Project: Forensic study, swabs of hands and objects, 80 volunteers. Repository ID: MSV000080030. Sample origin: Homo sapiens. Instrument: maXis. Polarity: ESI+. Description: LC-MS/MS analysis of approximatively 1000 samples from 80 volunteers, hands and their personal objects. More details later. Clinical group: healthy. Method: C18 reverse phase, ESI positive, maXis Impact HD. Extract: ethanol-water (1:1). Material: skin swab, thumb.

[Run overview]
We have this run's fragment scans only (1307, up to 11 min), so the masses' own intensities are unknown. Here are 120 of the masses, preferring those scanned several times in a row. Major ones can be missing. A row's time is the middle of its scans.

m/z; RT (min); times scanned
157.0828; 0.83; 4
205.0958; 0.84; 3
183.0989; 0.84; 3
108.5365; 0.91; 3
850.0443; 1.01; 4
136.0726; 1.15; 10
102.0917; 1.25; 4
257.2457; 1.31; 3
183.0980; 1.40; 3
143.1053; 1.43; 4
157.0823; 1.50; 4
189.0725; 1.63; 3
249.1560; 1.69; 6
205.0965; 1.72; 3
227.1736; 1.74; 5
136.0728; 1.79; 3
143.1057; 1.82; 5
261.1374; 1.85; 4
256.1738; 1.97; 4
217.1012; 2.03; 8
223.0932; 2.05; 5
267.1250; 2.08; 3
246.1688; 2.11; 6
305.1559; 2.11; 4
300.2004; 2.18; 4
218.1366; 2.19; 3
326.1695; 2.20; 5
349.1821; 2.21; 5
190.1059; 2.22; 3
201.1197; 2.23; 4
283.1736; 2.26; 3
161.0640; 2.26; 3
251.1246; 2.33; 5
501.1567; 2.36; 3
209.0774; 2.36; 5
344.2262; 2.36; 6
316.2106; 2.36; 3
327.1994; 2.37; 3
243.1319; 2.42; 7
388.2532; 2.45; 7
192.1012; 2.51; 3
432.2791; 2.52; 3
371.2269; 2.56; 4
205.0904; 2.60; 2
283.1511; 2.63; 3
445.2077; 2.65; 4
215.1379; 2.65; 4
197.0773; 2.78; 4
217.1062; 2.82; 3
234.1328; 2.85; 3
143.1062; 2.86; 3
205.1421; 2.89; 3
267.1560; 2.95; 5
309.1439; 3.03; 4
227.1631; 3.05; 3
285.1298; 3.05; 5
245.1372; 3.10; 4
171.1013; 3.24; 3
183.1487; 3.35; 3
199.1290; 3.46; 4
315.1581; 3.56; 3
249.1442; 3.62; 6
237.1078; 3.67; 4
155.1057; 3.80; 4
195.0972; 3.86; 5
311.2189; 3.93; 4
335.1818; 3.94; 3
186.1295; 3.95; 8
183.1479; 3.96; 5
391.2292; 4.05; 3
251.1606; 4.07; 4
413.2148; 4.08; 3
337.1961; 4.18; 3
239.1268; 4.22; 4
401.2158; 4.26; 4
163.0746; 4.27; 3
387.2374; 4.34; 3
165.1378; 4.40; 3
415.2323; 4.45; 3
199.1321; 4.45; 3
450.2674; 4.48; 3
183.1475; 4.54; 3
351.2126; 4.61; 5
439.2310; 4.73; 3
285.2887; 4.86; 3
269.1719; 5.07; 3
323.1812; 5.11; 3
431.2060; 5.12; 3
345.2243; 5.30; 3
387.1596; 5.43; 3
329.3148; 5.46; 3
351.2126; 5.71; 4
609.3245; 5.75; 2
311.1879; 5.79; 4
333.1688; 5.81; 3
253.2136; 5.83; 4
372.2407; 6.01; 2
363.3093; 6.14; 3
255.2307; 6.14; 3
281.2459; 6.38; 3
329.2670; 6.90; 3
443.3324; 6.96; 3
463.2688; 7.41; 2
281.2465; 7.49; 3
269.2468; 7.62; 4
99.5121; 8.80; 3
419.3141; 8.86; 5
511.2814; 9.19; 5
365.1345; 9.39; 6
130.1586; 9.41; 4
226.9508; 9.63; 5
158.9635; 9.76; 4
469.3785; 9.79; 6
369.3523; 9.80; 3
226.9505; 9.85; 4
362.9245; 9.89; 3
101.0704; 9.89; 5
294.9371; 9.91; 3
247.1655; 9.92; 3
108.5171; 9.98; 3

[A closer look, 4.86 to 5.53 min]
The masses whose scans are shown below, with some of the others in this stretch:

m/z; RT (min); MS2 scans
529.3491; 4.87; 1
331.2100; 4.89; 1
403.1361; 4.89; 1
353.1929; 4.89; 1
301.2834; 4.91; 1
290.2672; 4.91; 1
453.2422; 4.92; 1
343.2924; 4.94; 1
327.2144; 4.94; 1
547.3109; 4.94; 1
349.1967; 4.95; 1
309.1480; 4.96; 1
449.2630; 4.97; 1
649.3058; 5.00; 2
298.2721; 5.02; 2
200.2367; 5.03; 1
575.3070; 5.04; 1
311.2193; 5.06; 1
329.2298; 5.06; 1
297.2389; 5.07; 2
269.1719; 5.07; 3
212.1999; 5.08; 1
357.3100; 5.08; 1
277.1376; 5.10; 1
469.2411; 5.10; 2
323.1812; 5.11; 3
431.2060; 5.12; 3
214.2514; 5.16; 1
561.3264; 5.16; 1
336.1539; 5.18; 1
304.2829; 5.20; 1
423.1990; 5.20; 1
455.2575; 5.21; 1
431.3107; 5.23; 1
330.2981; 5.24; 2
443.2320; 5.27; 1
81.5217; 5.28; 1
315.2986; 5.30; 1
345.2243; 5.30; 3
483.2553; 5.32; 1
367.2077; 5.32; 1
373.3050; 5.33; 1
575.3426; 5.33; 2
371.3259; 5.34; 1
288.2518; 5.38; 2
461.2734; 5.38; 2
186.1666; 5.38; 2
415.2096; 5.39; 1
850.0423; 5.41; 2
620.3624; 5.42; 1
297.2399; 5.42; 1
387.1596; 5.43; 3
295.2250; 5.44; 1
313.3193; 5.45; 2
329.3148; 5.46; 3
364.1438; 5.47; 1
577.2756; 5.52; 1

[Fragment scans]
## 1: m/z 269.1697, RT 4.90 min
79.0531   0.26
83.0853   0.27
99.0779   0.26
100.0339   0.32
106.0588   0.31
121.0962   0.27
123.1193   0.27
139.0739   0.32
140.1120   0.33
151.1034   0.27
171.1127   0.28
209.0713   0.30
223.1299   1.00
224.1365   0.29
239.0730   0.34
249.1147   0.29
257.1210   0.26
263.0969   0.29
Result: Fragments with one fitting formula: 121.0962 C4H13N2O2+, 83.0853 C6H11+.

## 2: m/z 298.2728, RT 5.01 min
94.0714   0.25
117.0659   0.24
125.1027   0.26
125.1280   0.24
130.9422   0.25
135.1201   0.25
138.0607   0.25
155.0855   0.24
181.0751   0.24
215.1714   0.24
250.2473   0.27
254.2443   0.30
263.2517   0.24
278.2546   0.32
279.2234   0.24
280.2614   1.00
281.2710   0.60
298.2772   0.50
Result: Composition C18H36NO2+; not identified further. Much of the strong signal is not assigned to this ion.

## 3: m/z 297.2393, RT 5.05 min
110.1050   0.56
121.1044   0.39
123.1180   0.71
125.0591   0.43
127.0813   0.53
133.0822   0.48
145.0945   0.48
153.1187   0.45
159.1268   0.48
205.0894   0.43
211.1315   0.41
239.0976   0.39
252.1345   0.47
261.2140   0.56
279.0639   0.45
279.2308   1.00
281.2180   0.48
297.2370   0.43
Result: Composition C18H33O3+; not identified further. This scan alone may not settle the call. Much of the strong signal is not assigned to this ion.

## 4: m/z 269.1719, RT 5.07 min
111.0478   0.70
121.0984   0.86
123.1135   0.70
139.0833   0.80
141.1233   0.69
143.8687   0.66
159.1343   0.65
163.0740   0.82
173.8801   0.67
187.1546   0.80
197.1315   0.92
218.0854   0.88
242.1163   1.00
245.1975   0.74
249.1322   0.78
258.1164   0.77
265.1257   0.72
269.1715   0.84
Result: Best ion formula, uncertain: C15H25O4+. This scan alone may not settle the call. Much of the strong signal is not assigned to this ion.

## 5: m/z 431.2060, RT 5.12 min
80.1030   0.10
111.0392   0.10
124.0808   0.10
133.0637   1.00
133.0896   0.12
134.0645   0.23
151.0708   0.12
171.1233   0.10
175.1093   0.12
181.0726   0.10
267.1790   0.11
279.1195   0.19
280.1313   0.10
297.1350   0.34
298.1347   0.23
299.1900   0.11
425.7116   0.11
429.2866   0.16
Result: Best ion formula, uncertain: C24H31O7+. This scan alone may not settle the call.

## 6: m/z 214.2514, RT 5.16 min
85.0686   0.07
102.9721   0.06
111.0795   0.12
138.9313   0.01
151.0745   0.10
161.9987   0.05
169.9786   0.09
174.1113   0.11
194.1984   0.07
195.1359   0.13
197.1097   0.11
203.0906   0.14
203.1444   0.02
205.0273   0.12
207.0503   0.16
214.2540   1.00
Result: Best ion formula, uncertain: C14H32N+. This scan alone may not settle the call.

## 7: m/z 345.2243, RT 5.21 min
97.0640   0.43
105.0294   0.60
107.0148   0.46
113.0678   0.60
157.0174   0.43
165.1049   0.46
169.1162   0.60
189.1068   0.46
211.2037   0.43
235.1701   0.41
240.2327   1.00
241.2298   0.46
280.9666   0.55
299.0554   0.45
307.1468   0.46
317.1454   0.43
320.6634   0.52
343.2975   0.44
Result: Best ion formula, uncertain: C18H33O6+. This scan alone may not settle the call. Much of the strong signal is not assigned to this ion.

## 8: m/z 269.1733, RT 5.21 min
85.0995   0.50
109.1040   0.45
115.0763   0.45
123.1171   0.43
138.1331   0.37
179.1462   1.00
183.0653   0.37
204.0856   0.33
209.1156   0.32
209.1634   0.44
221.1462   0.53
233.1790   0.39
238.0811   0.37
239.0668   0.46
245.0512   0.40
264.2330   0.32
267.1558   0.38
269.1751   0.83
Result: Best ion formula, uncertain: C15H25O4+. This scan alone may not settle the call. Much of the strong signal is not assigned to this ion.

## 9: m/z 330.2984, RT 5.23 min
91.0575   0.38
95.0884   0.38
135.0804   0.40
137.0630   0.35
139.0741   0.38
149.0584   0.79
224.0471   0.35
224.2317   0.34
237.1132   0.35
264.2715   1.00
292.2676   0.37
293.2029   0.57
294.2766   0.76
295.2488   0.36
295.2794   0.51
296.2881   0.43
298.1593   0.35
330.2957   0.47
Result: Best ion formula, uncertain: C19H40NO3+. Much of the strong signal is not assigned to this ion.

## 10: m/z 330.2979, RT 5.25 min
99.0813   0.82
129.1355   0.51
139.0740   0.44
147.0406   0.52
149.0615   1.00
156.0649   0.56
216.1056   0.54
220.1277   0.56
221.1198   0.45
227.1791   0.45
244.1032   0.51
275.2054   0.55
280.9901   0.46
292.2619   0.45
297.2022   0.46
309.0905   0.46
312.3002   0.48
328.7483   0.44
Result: Best ion formula, uncertain: C19H40NO3+. This scan alone may not settle the call. Much of the strong signal is not assigned to this ion.

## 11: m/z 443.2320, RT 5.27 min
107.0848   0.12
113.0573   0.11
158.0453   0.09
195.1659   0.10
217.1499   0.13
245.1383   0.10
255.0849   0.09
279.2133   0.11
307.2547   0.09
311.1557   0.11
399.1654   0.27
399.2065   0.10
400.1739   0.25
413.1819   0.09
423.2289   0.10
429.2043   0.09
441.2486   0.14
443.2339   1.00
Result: Best ion formula, uncertain: C28H31N2O3+. This scan alone may not settle the call.

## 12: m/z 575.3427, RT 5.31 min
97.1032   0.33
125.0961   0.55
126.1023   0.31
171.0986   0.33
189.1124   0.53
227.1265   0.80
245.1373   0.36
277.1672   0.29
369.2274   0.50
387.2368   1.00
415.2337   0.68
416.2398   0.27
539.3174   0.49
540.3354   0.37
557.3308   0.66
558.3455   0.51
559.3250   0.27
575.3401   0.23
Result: Best ion formula, uncertain: C29H51O11+.
Fragment ions: 125.0961 C8H13O+; 189.1124 C9H17O4+; 227.1265 C12H19O4+; 245.1373 C12H21O5+; 369.2274 C20H33O6+; 387.2368 C20H35O7+; 415.2337 C21H35O8+; 539.3174 C29H47O9+; 557.3308 C29H49O10+; 575.3401 precursor

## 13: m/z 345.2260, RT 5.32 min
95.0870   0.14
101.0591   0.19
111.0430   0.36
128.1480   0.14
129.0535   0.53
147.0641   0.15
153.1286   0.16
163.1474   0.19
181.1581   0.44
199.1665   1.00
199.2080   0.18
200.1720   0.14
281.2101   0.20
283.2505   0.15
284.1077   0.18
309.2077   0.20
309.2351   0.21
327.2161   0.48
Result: Likely formula C18H32O6 ([M+H]+, ion C18H33O6+). Much of the strong signal is not assigned to this ion.

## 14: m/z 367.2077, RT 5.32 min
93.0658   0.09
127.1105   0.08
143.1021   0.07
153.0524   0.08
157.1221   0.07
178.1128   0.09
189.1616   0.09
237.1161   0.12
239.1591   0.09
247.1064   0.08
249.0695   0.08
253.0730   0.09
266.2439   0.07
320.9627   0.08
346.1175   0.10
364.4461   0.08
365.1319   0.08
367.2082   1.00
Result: Comes out with scan 13, and the two masses fit one molecule, C18H32O6, as [M+H]+ there and [M+Na]+ here. That would make the ion C18H32NaO6+.

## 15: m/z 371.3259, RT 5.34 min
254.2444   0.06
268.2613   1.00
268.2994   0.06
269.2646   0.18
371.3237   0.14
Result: Best ion formula, uncertain: C21H43N2O3+. Estimated probability 0.77.
Fragment ions: 268.2613 C17H34NO+; 268.2994 C18H38N+; 371.3237 precursor

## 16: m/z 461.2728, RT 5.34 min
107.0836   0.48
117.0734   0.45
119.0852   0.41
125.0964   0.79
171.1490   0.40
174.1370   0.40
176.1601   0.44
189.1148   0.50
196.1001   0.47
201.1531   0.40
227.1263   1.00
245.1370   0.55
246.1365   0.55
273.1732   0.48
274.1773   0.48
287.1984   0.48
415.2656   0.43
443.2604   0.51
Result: Composition C23H41O9+; not identified further. This scan alone may not settle the call. Much of the strong signal is not assigned to this ion.

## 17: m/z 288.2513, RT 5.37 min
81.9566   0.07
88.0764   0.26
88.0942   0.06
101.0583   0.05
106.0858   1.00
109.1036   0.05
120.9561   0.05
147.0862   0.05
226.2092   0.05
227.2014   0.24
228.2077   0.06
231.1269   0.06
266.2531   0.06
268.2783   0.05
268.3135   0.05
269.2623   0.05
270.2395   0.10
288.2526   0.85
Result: Tentatively Lauryl diethanolamide, CCCCCCCCCCCC(=O)N(CCO)CCO or a related isomer (C16H33NO3, [M+H]+). Estimated probability 0.62. Likely class: Fatty Acyls.
Fragment ions: 88.0764 C4H10NO+; 101.0583 C5H9O2+; 106.0858 C4H12NO2+; 227.2014 C14H27O2+; 288.2526 precursor

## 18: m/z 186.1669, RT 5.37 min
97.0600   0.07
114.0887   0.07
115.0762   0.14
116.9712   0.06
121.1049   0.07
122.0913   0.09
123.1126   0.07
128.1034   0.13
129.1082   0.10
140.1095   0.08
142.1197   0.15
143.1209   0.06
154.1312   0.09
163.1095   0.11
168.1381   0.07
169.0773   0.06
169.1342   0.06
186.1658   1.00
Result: Not annotated.

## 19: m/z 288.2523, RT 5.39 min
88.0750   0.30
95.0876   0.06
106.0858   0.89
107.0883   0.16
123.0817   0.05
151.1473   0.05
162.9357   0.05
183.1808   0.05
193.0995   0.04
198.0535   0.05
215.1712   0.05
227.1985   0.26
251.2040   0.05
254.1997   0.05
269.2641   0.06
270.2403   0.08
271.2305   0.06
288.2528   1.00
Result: Tentatively Lauryl diethanolamide, CCCCCCCCCCCC(=O)N(CCO)CCO or a related isomer (C16H33NO3, [M+H]+). Estimated probability 0.57. Likely class: Fatty Acyls.
Fragment ions: 88.0750 C4H10NO+; 106.0858 C4H12NO2+; 151.1473 C11H19+; 227.1985 C14H27O2+; 270.2403 C16H32NO2+; 288.2528 precursor

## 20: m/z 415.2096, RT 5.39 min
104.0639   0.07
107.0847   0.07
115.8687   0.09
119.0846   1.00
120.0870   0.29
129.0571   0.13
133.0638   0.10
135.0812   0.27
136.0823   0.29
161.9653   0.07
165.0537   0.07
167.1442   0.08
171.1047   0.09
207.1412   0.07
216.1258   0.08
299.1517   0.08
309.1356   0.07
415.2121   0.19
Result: Likely formula C24H30O6 ([M+H]+, ion C24H31O6+). This scan alone may not settle the call. Estimated probability 0.75.
Fragment ions: 107.0847 C8H11+; 119.0846 C9H11+; 133.0638 C9H9O+; 165.0537 C9H9O3+; 415.2121 precursor

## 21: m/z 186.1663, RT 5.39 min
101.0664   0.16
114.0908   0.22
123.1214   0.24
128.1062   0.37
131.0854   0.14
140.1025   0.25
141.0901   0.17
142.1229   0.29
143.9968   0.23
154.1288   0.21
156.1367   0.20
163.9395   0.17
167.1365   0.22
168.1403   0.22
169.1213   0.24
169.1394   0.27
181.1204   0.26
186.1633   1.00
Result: Precursor loses NH3 to 169.1394.

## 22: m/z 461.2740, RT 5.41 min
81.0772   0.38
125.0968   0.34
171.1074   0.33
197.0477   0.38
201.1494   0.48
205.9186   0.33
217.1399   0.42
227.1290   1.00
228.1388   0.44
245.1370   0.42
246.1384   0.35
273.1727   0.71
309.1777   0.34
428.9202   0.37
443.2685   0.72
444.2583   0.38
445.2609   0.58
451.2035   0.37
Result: Best ion formula, uncertain: C23H41O9+. This scan alone may not settle the call. Much of the strong signal is not assigned to this ion.

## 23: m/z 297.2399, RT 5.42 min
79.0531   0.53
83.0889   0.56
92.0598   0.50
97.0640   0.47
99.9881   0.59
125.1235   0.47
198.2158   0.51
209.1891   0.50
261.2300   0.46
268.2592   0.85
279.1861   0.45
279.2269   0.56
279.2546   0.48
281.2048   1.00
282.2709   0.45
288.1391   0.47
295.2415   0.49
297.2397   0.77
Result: Best ion formula, uncertain: C18H33O3+. This scan alone may not settle the call. Much of the strong signal is not assigned to this ion.

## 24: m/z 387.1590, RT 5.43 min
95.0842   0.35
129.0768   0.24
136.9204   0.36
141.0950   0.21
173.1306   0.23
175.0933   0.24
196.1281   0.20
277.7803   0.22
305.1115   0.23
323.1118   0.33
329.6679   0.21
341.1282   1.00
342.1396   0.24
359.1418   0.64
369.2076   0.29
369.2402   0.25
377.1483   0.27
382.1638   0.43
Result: Precursor loses CH3NO to 342.1396.

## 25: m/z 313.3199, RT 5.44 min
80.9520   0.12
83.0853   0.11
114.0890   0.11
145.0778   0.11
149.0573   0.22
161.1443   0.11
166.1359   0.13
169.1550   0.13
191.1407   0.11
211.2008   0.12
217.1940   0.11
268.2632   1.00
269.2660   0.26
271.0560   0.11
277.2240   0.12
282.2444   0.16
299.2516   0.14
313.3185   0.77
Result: Composition C19H41N2O+; not identified further. This scan alone may not settle the call. Much of the strong signal is not assigned to this ion.

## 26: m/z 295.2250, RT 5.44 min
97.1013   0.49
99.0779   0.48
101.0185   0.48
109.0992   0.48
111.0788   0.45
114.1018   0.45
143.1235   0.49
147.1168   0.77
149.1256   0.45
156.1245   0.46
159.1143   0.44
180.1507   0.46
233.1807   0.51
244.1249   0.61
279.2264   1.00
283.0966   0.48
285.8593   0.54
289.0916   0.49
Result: Best ion formula, uncertain: C18H31O3+. Much of the strong signal is not assigned to this ion.

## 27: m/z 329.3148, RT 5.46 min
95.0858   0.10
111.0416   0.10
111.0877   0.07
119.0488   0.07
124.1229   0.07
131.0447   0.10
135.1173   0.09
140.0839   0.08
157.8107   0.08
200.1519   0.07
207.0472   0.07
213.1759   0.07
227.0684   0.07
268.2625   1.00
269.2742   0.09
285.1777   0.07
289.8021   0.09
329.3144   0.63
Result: Best ion formula, uncertain: C19H41N2O2+. Estimated probability 0.54.
Ranked candidates for C19H40N2O2 [M+H]+: N,N-dimethyl-3-(tetradecanoylamino)propan-1-amine oxide, CCCCCCCCCCCCCC(=O)NCCC[N+](C)(C)[O-] (38%); something else (62%)
Fragment ions: 95.0858 C7H11+; 135.1173 C10H15+; 268.2625 C17H34NO+; 329.3144 precursor

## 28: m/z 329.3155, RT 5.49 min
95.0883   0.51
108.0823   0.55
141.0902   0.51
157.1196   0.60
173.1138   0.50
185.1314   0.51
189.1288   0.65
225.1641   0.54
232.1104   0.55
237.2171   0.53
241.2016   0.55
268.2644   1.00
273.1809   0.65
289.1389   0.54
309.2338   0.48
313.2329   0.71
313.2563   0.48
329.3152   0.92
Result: Best ion formula, uncertain: C19H41N2O2+. This scan alone may not settle the call. Much of the strong signal is not assigned to this ion.

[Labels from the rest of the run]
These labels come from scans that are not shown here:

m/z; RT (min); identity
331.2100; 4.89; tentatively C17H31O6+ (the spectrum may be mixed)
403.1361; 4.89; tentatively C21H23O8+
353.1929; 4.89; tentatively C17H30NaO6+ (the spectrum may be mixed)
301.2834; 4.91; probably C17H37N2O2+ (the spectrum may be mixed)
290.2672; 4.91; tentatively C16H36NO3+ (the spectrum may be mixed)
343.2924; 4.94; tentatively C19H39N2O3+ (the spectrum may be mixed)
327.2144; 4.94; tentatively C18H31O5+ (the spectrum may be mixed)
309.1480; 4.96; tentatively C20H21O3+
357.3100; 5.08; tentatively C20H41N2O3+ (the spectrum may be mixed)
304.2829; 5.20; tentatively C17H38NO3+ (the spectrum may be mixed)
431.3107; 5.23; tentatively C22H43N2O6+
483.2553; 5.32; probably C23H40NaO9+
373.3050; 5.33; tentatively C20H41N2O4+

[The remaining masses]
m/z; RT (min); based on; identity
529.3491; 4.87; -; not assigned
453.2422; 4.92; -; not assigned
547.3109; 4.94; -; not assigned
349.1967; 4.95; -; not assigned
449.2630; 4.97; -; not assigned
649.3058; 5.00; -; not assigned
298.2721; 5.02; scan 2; probably C18H36NO2+ (the spectrum may be mixed)
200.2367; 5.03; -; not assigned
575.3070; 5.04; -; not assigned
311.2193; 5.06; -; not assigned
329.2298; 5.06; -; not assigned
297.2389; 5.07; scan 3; probably C18H33O3+ (the spectrum may be mixed)
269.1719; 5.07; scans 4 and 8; tentatively C15H25O4+ (the spectrum may be mixed)
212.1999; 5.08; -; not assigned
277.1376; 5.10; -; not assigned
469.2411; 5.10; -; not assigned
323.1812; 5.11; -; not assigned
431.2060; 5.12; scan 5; tentatively C24H31O7+
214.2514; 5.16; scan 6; tentatively C14H32N+
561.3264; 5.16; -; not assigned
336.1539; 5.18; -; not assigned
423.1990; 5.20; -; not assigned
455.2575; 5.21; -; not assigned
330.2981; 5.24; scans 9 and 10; tentatively C19H40NO3+ (the spectrum may be mixed)
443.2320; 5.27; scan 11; tentatively C28H31N2O3+
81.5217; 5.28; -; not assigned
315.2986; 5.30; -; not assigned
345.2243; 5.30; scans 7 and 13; probably C18H32O6 [M+H]+ (the spectrum may be mixed)
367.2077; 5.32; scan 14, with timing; probably [M+Na]+ of the molecule that gives 345.2243 (C18H32O6)
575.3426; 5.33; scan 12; tentatively C29H51O11+
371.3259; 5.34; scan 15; tentatively C21H43N2O3+
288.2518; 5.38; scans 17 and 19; tentatively Lauryl diethanolamide or an isomer, C16H33NO3 [M+H]+, usually a lab contaminant
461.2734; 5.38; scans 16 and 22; probably C23H41O9+ (the spectrum may be mixed)
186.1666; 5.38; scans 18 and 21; not assigned
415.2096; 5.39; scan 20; probably C24H30O6 [M+H]+
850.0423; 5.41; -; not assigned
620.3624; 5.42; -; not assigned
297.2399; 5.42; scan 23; tentatively C18H33O3+ (the spectrum may be mixed)
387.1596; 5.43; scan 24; not assigned
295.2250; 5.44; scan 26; tentatively C18H31O3+ (the spectrum may be mixed)
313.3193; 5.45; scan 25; probably C19H41N2O+ (the spectrum may be mixed)
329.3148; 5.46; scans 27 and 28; tentatively C19H41N2O2+
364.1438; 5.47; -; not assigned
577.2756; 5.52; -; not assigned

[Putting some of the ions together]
- At 5.30 min, 2 masses probably come from one molecule, C18H32O6: 345.2243 [M+H]+ and 367.2077 [M+Na]+.